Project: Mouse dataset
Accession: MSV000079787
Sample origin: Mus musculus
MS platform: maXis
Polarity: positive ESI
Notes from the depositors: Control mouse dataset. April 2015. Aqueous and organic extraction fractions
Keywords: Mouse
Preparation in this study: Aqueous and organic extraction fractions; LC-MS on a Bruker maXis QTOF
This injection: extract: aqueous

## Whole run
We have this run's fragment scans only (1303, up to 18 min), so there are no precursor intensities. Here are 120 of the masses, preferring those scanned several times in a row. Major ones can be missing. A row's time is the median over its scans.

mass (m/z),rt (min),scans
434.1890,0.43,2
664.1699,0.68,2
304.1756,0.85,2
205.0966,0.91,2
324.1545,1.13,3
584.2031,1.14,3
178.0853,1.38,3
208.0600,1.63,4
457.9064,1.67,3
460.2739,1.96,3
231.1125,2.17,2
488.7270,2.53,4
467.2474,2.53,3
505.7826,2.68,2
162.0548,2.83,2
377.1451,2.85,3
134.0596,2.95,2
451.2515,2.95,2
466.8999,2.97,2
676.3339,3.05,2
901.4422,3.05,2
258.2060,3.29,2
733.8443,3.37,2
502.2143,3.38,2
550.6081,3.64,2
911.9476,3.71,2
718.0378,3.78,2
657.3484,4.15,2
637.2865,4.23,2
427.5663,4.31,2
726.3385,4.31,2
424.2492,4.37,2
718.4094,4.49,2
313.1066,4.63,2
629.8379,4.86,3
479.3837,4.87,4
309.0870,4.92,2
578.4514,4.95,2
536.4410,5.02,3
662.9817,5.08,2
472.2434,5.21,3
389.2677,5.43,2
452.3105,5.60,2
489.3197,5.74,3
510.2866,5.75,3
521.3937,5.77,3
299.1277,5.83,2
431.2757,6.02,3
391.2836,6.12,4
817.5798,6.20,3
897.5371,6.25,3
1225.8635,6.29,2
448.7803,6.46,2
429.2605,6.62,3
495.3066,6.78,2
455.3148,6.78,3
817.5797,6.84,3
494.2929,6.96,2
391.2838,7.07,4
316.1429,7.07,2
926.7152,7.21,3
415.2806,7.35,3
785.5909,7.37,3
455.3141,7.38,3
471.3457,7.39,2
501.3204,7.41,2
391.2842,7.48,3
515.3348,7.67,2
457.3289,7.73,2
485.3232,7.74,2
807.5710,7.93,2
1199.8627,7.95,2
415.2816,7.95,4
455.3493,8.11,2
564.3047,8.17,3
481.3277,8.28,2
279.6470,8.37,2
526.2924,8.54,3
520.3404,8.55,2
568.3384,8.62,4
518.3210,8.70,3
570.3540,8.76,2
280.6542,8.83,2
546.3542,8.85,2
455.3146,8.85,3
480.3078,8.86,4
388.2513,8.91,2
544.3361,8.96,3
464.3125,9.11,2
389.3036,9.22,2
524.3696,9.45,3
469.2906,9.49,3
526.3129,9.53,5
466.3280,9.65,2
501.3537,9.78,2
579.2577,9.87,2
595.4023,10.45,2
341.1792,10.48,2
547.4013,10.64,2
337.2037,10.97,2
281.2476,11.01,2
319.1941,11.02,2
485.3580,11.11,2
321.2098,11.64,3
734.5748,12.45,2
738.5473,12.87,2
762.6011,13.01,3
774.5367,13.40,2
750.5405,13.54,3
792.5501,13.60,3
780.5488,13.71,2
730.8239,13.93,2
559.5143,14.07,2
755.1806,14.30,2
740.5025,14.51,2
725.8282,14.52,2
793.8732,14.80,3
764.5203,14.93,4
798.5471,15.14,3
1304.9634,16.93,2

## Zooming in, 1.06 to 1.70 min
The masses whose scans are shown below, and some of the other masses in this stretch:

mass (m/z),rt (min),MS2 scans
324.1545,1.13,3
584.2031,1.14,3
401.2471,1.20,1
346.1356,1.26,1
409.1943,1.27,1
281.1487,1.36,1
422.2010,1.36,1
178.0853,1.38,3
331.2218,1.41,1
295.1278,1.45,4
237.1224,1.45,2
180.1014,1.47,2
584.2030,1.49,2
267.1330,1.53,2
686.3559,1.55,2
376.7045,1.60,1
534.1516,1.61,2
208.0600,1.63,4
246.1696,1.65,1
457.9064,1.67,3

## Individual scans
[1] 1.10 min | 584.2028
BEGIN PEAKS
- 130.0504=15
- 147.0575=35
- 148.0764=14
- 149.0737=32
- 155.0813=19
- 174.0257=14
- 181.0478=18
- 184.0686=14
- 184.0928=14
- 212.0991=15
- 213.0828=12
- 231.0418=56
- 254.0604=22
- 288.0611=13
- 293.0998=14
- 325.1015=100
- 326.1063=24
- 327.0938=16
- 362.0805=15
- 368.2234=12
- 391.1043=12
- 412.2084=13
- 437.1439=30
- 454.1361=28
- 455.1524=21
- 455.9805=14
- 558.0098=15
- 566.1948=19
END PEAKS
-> No confident formula. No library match.

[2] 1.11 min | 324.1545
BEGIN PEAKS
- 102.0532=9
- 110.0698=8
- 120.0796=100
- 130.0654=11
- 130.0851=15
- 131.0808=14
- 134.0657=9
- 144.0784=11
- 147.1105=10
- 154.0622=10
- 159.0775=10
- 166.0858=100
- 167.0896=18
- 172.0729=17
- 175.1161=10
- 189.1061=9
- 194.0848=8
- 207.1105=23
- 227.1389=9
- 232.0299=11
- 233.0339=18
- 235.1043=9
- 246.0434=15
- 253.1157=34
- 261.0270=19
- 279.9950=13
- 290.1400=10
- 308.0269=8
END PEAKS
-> Best ion formula, uncertain: C15H22N3O5+. Estimated probability 0.58.
Peaks: 102.0532: C4H8NO2+; 110.0698: C5H8N3+; 120.0796: C8H10N+; 130.0654: C9H8N+; 130.0851: C6H12NO2+; 131.0808: C5H11N2O2+; 159.0775: C9H9N3+•; 166.0858: C9H12NO2+; 207.1105: C11H15N2O2+; 227.1389: C11H19N2O3+; 253.1157: C12H17N2O4+
Chance of each structure for C15H21N3O5 [M+H]+: Ala-Ser-Phe, CC(N)C(=O)NC(CO)C(=O)NC(Cc1ccccc1)C(=O)O 0.36; Ser-Ala-Phe, CC(NC(=O)C(N)CO)C(=O)NC(Cc1ccccc1)C(=O)O 0.05; Thr-Gly-Phe, CC(O)C(N)C(=O)NCC(=O)NC(Cc1ccccc1)C(=O)O 0.04; Gly-Thr-Phe, CC(O)C(NC(=O)CN)C(=O)NC(Cc1ccccc1)C(=O)O 0.03; none of these 0.52

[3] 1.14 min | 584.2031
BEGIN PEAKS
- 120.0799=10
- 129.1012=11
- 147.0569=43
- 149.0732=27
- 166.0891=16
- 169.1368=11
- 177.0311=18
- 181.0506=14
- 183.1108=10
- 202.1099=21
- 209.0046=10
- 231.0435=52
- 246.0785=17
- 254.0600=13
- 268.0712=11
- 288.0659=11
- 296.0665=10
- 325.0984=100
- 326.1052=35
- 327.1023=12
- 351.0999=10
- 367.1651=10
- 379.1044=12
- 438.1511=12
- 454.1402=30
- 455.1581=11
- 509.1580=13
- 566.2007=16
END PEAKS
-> Losses from the precursor: C5H7NO3 to 455.1581. By mass alone: 120.0799 C8H10N+. No confident formula. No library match.

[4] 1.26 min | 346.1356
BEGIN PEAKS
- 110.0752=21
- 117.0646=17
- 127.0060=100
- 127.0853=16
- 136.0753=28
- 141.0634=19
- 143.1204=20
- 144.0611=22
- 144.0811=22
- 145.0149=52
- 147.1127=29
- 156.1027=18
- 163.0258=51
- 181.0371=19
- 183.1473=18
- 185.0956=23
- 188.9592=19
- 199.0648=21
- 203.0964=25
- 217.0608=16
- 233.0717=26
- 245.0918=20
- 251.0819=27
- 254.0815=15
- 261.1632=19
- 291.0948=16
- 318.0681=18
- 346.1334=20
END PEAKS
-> Best ion formula, uncertain: C15H21N3NaO5+. Another ion of the same compound would help confirm this. Estimated probability 0.87.
Peaks: 117.0646: C4H9N2O2+; 127.0853: C6H11N2O+; 136.0753: C8H10NO+; 141.0634: C4H10N2NaO2+; 144.0811: C10H10N+; 181.0371: C9H6N2NaO+; 183.1473: C10H19N2O+; 185.0956: C13H13O+; 245.0918: C13H13N2O3+; 251.0819: C15H11N2O2+; 254.0815: C15H12NO3+; 346.1334: precursor

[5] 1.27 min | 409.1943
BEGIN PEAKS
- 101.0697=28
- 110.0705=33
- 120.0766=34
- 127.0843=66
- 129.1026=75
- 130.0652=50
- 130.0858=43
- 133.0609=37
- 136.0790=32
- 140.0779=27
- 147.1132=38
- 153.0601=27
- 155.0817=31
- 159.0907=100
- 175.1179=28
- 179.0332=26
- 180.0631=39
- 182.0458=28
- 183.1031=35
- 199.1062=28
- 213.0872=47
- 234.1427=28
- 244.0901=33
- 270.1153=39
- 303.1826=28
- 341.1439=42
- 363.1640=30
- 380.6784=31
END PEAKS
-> By mass alone: 159.0907 C10H11N2+, 130.0652 C9H8N+, 101.0697 C4H9N2O+. No confident formula. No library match.

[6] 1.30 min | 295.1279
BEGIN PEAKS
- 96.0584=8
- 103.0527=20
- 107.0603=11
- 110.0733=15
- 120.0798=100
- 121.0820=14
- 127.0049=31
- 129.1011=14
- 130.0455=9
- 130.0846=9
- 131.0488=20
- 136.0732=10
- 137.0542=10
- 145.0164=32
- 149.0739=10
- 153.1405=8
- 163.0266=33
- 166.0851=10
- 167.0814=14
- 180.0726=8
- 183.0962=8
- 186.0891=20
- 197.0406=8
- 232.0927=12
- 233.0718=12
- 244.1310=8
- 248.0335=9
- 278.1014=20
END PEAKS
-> Ion C14H19N2O5+, likely [M+H]+ of C14H18N2O5; structure open. Estimated probability 0.84. Likely class: Carboxylic acids and derivatives.
Peaks: 103.0527: C8H7+; 107.0603: C6H7N2+; 120.0798: C8H10N+; 130.0846: C6H12NO2+; 131.0488: C9H7O+; 137.0542: C3H9N2O4+; 163.0266: C8H5NO3+•; 166.0851: C9H12NO2+; 167.0814: C8H11N2O2+; 186.0891: C12H12NO+; 278.1014: C14H16NO5+
Chance of each structure for C14H18N2O5 [M+H]+: Glutamylphenylalanine, NC(CCC(=O)NC(Cc1ccccc1)C(=O)O)C(=O)O 0.38; Gaburedin A, O=C(O)CCCNC(=O)NC(Cc1ccccc1)C(=O)O 0.06; none of these 0.56

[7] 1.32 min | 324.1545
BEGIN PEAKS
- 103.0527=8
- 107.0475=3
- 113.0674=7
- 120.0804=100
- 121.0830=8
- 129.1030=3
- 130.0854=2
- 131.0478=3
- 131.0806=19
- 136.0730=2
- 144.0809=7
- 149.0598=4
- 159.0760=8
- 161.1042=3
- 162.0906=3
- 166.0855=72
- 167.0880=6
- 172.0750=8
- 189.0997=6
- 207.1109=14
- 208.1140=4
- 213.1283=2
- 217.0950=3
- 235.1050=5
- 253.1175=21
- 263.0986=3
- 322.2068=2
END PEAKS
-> Likely Ala-Ser-Phe, CC(N)C(=O)NC(CO)C(=O)NC(Cc1ccccc1)C(=O)O or a close isomer (C15H21N3O5, [M+H]+). Estimated probability 0.76. Likely class: Polypeptides.
Peaks: 103.0527: C8H7+; 120.0804: C8H10N+; 131.0806: C5H11N2O2+; 144.0809: C10H10N+; 159.0760: C6H11N2O3+; 166.0855: C9H12NO2+; 172.0750: C11H10NO+; 207.1109: C11H15N2O2+; 235.1050: C12H15N2O3+; 253.1175: C12H17N2O4+

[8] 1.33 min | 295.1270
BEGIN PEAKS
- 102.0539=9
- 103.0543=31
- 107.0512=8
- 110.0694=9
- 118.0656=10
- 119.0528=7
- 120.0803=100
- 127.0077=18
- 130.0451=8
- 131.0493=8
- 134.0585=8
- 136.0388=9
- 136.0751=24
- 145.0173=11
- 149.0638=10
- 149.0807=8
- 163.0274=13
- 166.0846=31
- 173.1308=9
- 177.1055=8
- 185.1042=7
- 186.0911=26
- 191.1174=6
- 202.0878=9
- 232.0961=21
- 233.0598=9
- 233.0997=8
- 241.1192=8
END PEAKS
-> Likely Glutamylphenylalanine, NC(CCC(=O)NC(Cc1ccccc1)C(=O)O)C(=O)O (C14H18N2O5, [M+H]+). Estimated probability 0.81. Likely class: Carboxylic acids and derivatives.
Peaks: 102.0539: C4H8NO2+; 103.0543: C8H7+; 118.0656: C8H8N+; 120.0803: C8H10N+ phenylalanine immonium; 131.0493: C9H7O+; 134.0585: C8H8NO+; 136.0388: C7H6NO2+; 136.0751: C8H10NO+; 149.0807: C6H13O4+; 166.0846: C9H12NO2+; 173.1308: C13H17+; 186.0911: C12H12NO+; 191.1174: C11H15N2O+; 232.0961: C13H14NO3+
Chance of each structure for C14H18N2O5 [M+H]+: Glutamylphenylalanine, NC(CCC(=O)NC(Cc1ccccc1)C(=O)O)C(=O)O 0.81; none of these 0.19

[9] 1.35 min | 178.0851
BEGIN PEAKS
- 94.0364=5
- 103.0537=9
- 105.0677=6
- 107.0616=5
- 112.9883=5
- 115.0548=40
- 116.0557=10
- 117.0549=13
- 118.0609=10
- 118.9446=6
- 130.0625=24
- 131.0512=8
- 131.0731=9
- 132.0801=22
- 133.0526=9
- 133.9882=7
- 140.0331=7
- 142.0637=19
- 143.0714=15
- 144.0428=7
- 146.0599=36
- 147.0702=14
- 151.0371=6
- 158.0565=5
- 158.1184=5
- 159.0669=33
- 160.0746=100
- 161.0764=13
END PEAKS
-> [M+H]+ of C10H11NO2; best candidate, uncertain: 5-Hydroxytryptophol, OCCc1c[nH]c2ccc(O)cc12. Estimated probability 0.58. Likely class: Indoles and derivatives.
Peaks: 103.0537: C8H7+; 115.0548: C9H7+; 132.0801: C9H10N+; 142.0637: C10H8N+; 143.0714: C10H9N+•; 144.0428: C9H6NO+; 146.0599: C9H8NO+; 159.0669: C10H9NO+•; 160.0746: C10H10NO+
Chance of each structure for C10H11NO2 [M+H]+: 5-Hydroxytryptophol, OCCc1c[nH]c2ccc(O)cc12 0.58; 3-(2-hydroxyethyl)-1H-indol-6-ol, OCCc1c[nH]c2cc(O)ccc12 0.03; none of these 0.39

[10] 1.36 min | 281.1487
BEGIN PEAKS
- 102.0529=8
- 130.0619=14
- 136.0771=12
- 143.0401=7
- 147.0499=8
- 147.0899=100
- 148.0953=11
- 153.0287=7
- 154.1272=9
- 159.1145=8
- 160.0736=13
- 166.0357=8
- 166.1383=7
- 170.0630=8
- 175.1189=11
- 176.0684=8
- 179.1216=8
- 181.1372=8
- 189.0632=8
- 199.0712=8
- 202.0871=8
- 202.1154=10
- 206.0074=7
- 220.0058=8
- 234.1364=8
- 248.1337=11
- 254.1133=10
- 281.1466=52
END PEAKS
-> Best ion formula, uncertain: C14H21N2O4+. This spectrum alone may not be enough to confirm it. Estimated probability 0.64.
Peaks: 147.0899: C9H11N2+; 153.0287: C6H5N2O3+; 176.0684: C10H10NO2+; 199.0712: C8H11N2O4+; 281.1466: precursor

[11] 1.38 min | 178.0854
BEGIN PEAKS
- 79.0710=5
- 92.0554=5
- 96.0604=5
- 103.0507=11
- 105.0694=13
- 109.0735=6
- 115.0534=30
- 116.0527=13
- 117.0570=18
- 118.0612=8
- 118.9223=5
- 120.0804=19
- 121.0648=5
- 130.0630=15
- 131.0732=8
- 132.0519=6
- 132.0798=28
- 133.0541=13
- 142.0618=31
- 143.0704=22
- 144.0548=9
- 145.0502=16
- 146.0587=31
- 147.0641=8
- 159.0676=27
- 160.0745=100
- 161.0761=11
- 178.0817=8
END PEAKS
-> Likely 5-Hydroxytryptophol, OCCc1c[nH]c2ccc(O)cc12 (C10H11NO2, [M+H]+). Estimated probability 0.82. Likely class: Indoles and derivatives.
Peaks: 105.0694: C8H9+; 115.0534: C9H7+; 117.0570: C8H7N+•; 120.0804: C8H10N+; 121.0648: C8H9O+; 132.0798: C9H10N+; 146.0587: C9H8NO+; 159.0676: C10H9NO+•; 160.0745: C10H10NO+
Chance of each structure for C10H11NO2 [M+H]+: 5-Hydroxytryptophol, OCCc1c[nH]c2ccc(O)cc12 0.82; 3-(hydroxymethyl)-2-methyl-1H-indol-5-ol, Cc1[nH]c2ccc(O)cc2c1CO 0.05; none of these 0.13

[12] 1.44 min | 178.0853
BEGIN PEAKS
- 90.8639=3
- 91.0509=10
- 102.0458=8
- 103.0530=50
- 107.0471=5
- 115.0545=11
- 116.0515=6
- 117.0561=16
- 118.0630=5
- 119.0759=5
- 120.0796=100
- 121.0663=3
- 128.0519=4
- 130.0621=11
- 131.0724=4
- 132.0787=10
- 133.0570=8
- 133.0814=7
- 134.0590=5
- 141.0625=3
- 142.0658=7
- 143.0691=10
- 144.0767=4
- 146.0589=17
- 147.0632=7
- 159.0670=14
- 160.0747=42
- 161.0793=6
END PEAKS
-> Ion C10H12NO2+, likely [M+H]+ of C10H11NO2; structure open. Estimated probability 0.78.
Peaks: 103.0530: C8H7+; 115.0545: C9H7+; 117.0561: C8H7N+•; 120.0796: C8H10N+; 134.0590: C8H8NO+; 146.0589: C9H8NO+; 159.0670: C10H9NO+•; 160.0747: C10H10NO+

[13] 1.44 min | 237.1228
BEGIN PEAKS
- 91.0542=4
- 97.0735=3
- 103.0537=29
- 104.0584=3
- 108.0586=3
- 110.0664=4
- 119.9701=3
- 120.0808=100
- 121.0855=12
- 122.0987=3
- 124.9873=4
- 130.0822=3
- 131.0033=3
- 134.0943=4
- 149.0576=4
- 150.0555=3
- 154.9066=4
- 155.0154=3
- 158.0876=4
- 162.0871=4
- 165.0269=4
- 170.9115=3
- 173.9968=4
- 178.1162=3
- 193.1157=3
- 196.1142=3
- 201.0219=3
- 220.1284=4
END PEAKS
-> Ion C12H17N2O3+, likely [M+H]+ of C12H16N2O3; structure open. Estimated probability 0.88. Likely class: Carboxylic acids and derivatives.
Peaks: 91.0542: C7H7+; 103.0537: C8H7+; 120.0808: C8H10N+

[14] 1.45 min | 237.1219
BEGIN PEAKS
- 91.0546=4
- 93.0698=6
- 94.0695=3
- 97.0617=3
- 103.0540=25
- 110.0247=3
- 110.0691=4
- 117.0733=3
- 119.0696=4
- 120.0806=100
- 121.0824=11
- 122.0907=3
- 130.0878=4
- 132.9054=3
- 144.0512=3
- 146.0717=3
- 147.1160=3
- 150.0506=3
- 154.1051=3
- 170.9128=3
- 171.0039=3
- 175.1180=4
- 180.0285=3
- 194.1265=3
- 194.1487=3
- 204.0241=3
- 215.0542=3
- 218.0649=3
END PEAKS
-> Ion C12H17N2O3+, likely [M+H]+ of C12H16N2O3; structure open. Estimated probability 0.91. Likely class: Carboxylic acids and derivatives.
Peaks: 91.0546: C7H7+; 93.0698: C7H9+; 103.0540: C8H7+; 120.0806: C8H10N+

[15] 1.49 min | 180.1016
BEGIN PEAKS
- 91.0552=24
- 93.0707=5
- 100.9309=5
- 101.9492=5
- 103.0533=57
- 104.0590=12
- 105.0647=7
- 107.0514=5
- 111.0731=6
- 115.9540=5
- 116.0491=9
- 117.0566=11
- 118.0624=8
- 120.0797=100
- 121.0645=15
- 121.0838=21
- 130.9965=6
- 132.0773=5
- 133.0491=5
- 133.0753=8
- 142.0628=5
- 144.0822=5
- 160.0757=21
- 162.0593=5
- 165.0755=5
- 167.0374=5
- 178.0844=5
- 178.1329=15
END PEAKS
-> Ion C10H14NO2+, likely [M+H]+ of C10H13NO2; structure open. Estimated probability 0.83.
Peaks: 103.0533: C8H7+; 116.0491: C8H6N+; 117.0566: C8H7N+•; 120.0797: C8H10N+; 121.0645: C8H9O+

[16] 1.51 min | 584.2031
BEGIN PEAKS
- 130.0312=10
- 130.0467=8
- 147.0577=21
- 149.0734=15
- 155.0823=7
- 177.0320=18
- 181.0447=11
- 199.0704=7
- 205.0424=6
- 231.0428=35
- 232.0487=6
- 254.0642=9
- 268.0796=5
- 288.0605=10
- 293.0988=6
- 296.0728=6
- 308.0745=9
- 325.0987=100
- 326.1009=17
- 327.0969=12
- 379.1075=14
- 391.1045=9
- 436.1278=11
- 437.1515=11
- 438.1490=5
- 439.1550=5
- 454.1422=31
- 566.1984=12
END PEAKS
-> Best ion formula, uncertain: C21H38N5O10S2+. Estimated probability 0.52.
Peaks: 130.0312: C5H8NOS+; 147.0577: C5H11N2OS+; 149.0734: C5H13N2OS+; 199.0704: C8H11N2O4+; 205.0424: C10H9N2OS+; 439.1550: C17H31N2O7S2+

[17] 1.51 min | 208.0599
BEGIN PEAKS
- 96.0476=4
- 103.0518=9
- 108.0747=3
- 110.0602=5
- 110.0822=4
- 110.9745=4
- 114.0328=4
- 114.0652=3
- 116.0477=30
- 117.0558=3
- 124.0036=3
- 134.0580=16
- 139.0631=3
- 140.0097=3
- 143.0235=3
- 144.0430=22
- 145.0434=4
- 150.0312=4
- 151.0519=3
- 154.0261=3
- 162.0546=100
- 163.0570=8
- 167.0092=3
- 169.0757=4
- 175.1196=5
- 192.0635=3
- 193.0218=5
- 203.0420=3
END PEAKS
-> Ion C10H10NO4+, likely [M+H]+ of C10H9NO4; structure open. Estimated probability 0.92. Likely class: Indoles and derivatives.
Peaks: 110.0602: C6H8NO+; 116.0477: C8H6N+; 144.0430: C9H6NO+; 162.0546: C9H8NO2+
Chance of each structure for C10H9NO4 [M+H]+: 2-(7-hydroxy-2-oxo-1,3-dihydroindol-3-yl)acetic acid, O=C(O)CC1C(=O)Nc2c(O)cccc21 0.14; 2-(6-hydroxy-2-oxo-1,3-dihydroindol-3-yl)acetic acid, O=C(O)CC1C(=O)Nc2cc(O)ccc21 0.05; 2-(5-hydroxy-2-oxo-1,3-dihydroindol-3-yl)acetic acid, O=C(O)CC1C(=O)Nc2ccc(O)cc21 (in silico) 0.03; none of these 0.78

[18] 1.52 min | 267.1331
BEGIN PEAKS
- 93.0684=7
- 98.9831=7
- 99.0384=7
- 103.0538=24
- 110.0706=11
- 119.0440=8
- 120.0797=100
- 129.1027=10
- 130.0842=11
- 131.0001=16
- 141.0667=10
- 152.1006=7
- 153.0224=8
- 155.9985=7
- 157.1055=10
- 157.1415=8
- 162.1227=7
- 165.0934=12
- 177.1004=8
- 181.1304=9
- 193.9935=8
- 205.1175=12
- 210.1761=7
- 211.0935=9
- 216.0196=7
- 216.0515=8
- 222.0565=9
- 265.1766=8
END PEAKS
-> Best ion formula, uncertain: C13H19N2O4+. Estimated probability 0.52. Likely class: Carboxylic acids and derivatives.
Peaks: 93.0684: C7H9+; 103.0538: C8H7+; 119.0440: C3H7N2O3+; 120.0797: C8H10N+; 177.1004: C10H13N2O+

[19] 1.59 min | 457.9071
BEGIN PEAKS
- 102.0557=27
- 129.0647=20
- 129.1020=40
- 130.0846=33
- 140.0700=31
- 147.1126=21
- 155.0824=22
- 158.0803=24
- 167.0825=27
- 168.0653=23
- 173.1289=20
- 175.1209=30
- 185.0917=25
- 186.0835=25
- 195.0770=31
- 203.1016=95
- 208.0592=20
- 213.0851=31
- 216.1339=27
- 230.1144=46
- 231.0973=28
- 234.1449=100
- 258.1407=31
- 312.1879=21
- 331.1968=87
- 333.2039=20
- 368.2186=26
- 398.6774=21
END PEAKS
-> By mass alone: 168.0653 C8H10NO3+, 129.0647 C5H9N2O2+. No confident formula. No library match.

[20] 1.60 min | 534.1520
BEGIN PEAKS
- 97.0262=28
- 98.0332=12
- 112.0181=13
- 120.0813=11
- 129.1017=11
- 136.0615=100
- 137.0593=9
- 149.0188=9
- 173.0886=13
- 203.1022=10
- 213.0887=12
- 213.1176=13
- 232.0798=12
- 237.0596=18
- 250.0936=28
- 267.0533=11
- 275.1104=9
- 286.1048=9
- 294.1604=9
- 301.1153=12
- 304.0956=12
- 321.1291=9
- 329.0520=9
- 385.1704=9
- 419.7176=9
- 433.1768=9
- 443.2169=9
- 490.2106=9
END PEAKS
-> By mass alone: 120.0813 C8H10N+, 98.0332 C3H4N3O+. No confident formula. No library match.

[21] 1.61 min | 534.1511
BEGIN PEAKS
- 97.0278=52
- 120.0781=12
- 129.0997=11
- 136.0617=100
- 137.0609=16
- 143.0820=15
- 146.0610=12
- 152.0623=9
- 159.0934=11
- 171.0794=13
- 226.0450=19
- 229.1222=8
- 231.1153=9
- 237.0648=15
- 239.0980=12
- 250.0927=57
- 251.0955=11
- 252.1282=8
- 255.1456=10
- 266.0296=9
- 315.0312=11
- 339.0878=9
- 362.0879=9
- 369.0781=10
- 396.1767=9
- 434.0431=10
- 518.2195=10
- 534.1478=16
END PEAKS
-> Best ion formula, uncertain: C21H25N7O8P+. Estimated probability 0.58. Likely class: Purine nucleotides.
Peaks: 97.0278: C5H5O2+; 229.1222: C15H17O2+; 252.1282: C7H18N5O5+; 396.1767: C19H22N7O3+; 534.1478: precursor
Chance of each structure for C21H24N7O8P [M+H]+: Tryptophanyl-5'amp, Nc1ncnc2c1ncn2C1OC(COP(=O)(O)OC(=O)C(N)Cc2c[nH]c3ccccc23)C(O)C1O 0.40; none of these 0.60

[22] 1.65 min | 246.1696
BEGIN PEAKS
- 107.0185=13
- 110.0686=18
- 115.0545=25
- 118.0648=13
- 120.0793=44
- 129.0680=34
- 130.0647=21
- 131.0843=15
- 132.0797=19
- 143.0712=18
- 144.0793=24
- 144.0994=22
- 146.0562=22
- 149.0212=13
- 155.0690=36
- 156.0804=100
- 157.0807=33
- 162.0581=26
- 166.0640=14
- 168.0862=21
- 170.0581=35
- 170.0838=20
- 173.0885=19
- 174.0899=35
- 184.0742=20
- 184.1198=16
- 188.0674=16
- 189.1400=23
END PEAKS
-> No confident formula. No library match.

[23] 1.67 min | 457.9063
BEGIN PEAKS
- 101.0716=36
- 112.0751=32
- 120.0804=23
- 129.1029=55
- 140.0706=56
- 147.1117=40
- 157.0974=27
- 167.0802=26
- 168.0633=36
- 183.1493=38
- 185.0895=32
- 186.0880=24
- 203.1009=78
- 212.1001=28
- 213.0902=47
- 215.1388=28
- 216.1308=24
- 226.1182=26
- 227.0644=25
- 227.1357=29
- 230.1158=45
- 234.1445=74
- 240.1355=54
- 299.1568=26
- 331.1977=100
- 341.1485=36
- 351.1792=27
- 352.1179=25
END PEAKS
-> By mass alone: 147.1117 C6H15N2O2+, 140.0706 C7H10NO2+, 120.0804 C8H10N+, 101.0716 C4H9N2O+. No confident formula. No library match.

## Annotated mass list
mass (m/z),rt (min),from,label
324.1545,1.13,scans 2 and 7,"likely Ala-Ser-Phe or an isomer, C15H21N3O5 [M+H]+"
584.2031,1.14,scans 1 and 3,unknown
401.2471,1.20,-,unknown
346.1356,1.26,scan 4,tentatively C15H21N3NaO5+
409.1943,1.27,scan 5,unknown
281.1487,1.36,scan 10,tentatively C14H21N2O4+
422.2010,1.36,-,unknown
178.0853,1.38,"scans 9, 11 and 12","likely 5-Hydroxytryptophol, C10H11NO2 [M+H]+"
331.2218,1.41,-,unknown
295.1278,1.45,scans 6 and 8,"likely Glutamylphenylalanine, C14H18N2O5 [M+H]+"
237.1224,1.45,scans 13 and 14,probably C12H16N2O3 [M+H]+
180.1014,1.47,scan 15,probably C10H13NO2 [M+H]+
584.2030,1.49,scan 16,tentatively C21H38N5O10S2+
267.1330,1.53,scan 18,tentatively C13H19N2O4+
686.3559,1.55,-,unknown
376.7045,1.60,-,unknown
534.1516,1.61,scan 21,tentatively C21H25N7O8P+
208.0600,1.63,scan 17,probably C10H9NO4 [M+H]+
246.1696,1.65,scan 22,unknown
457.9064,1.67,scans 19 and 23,unknown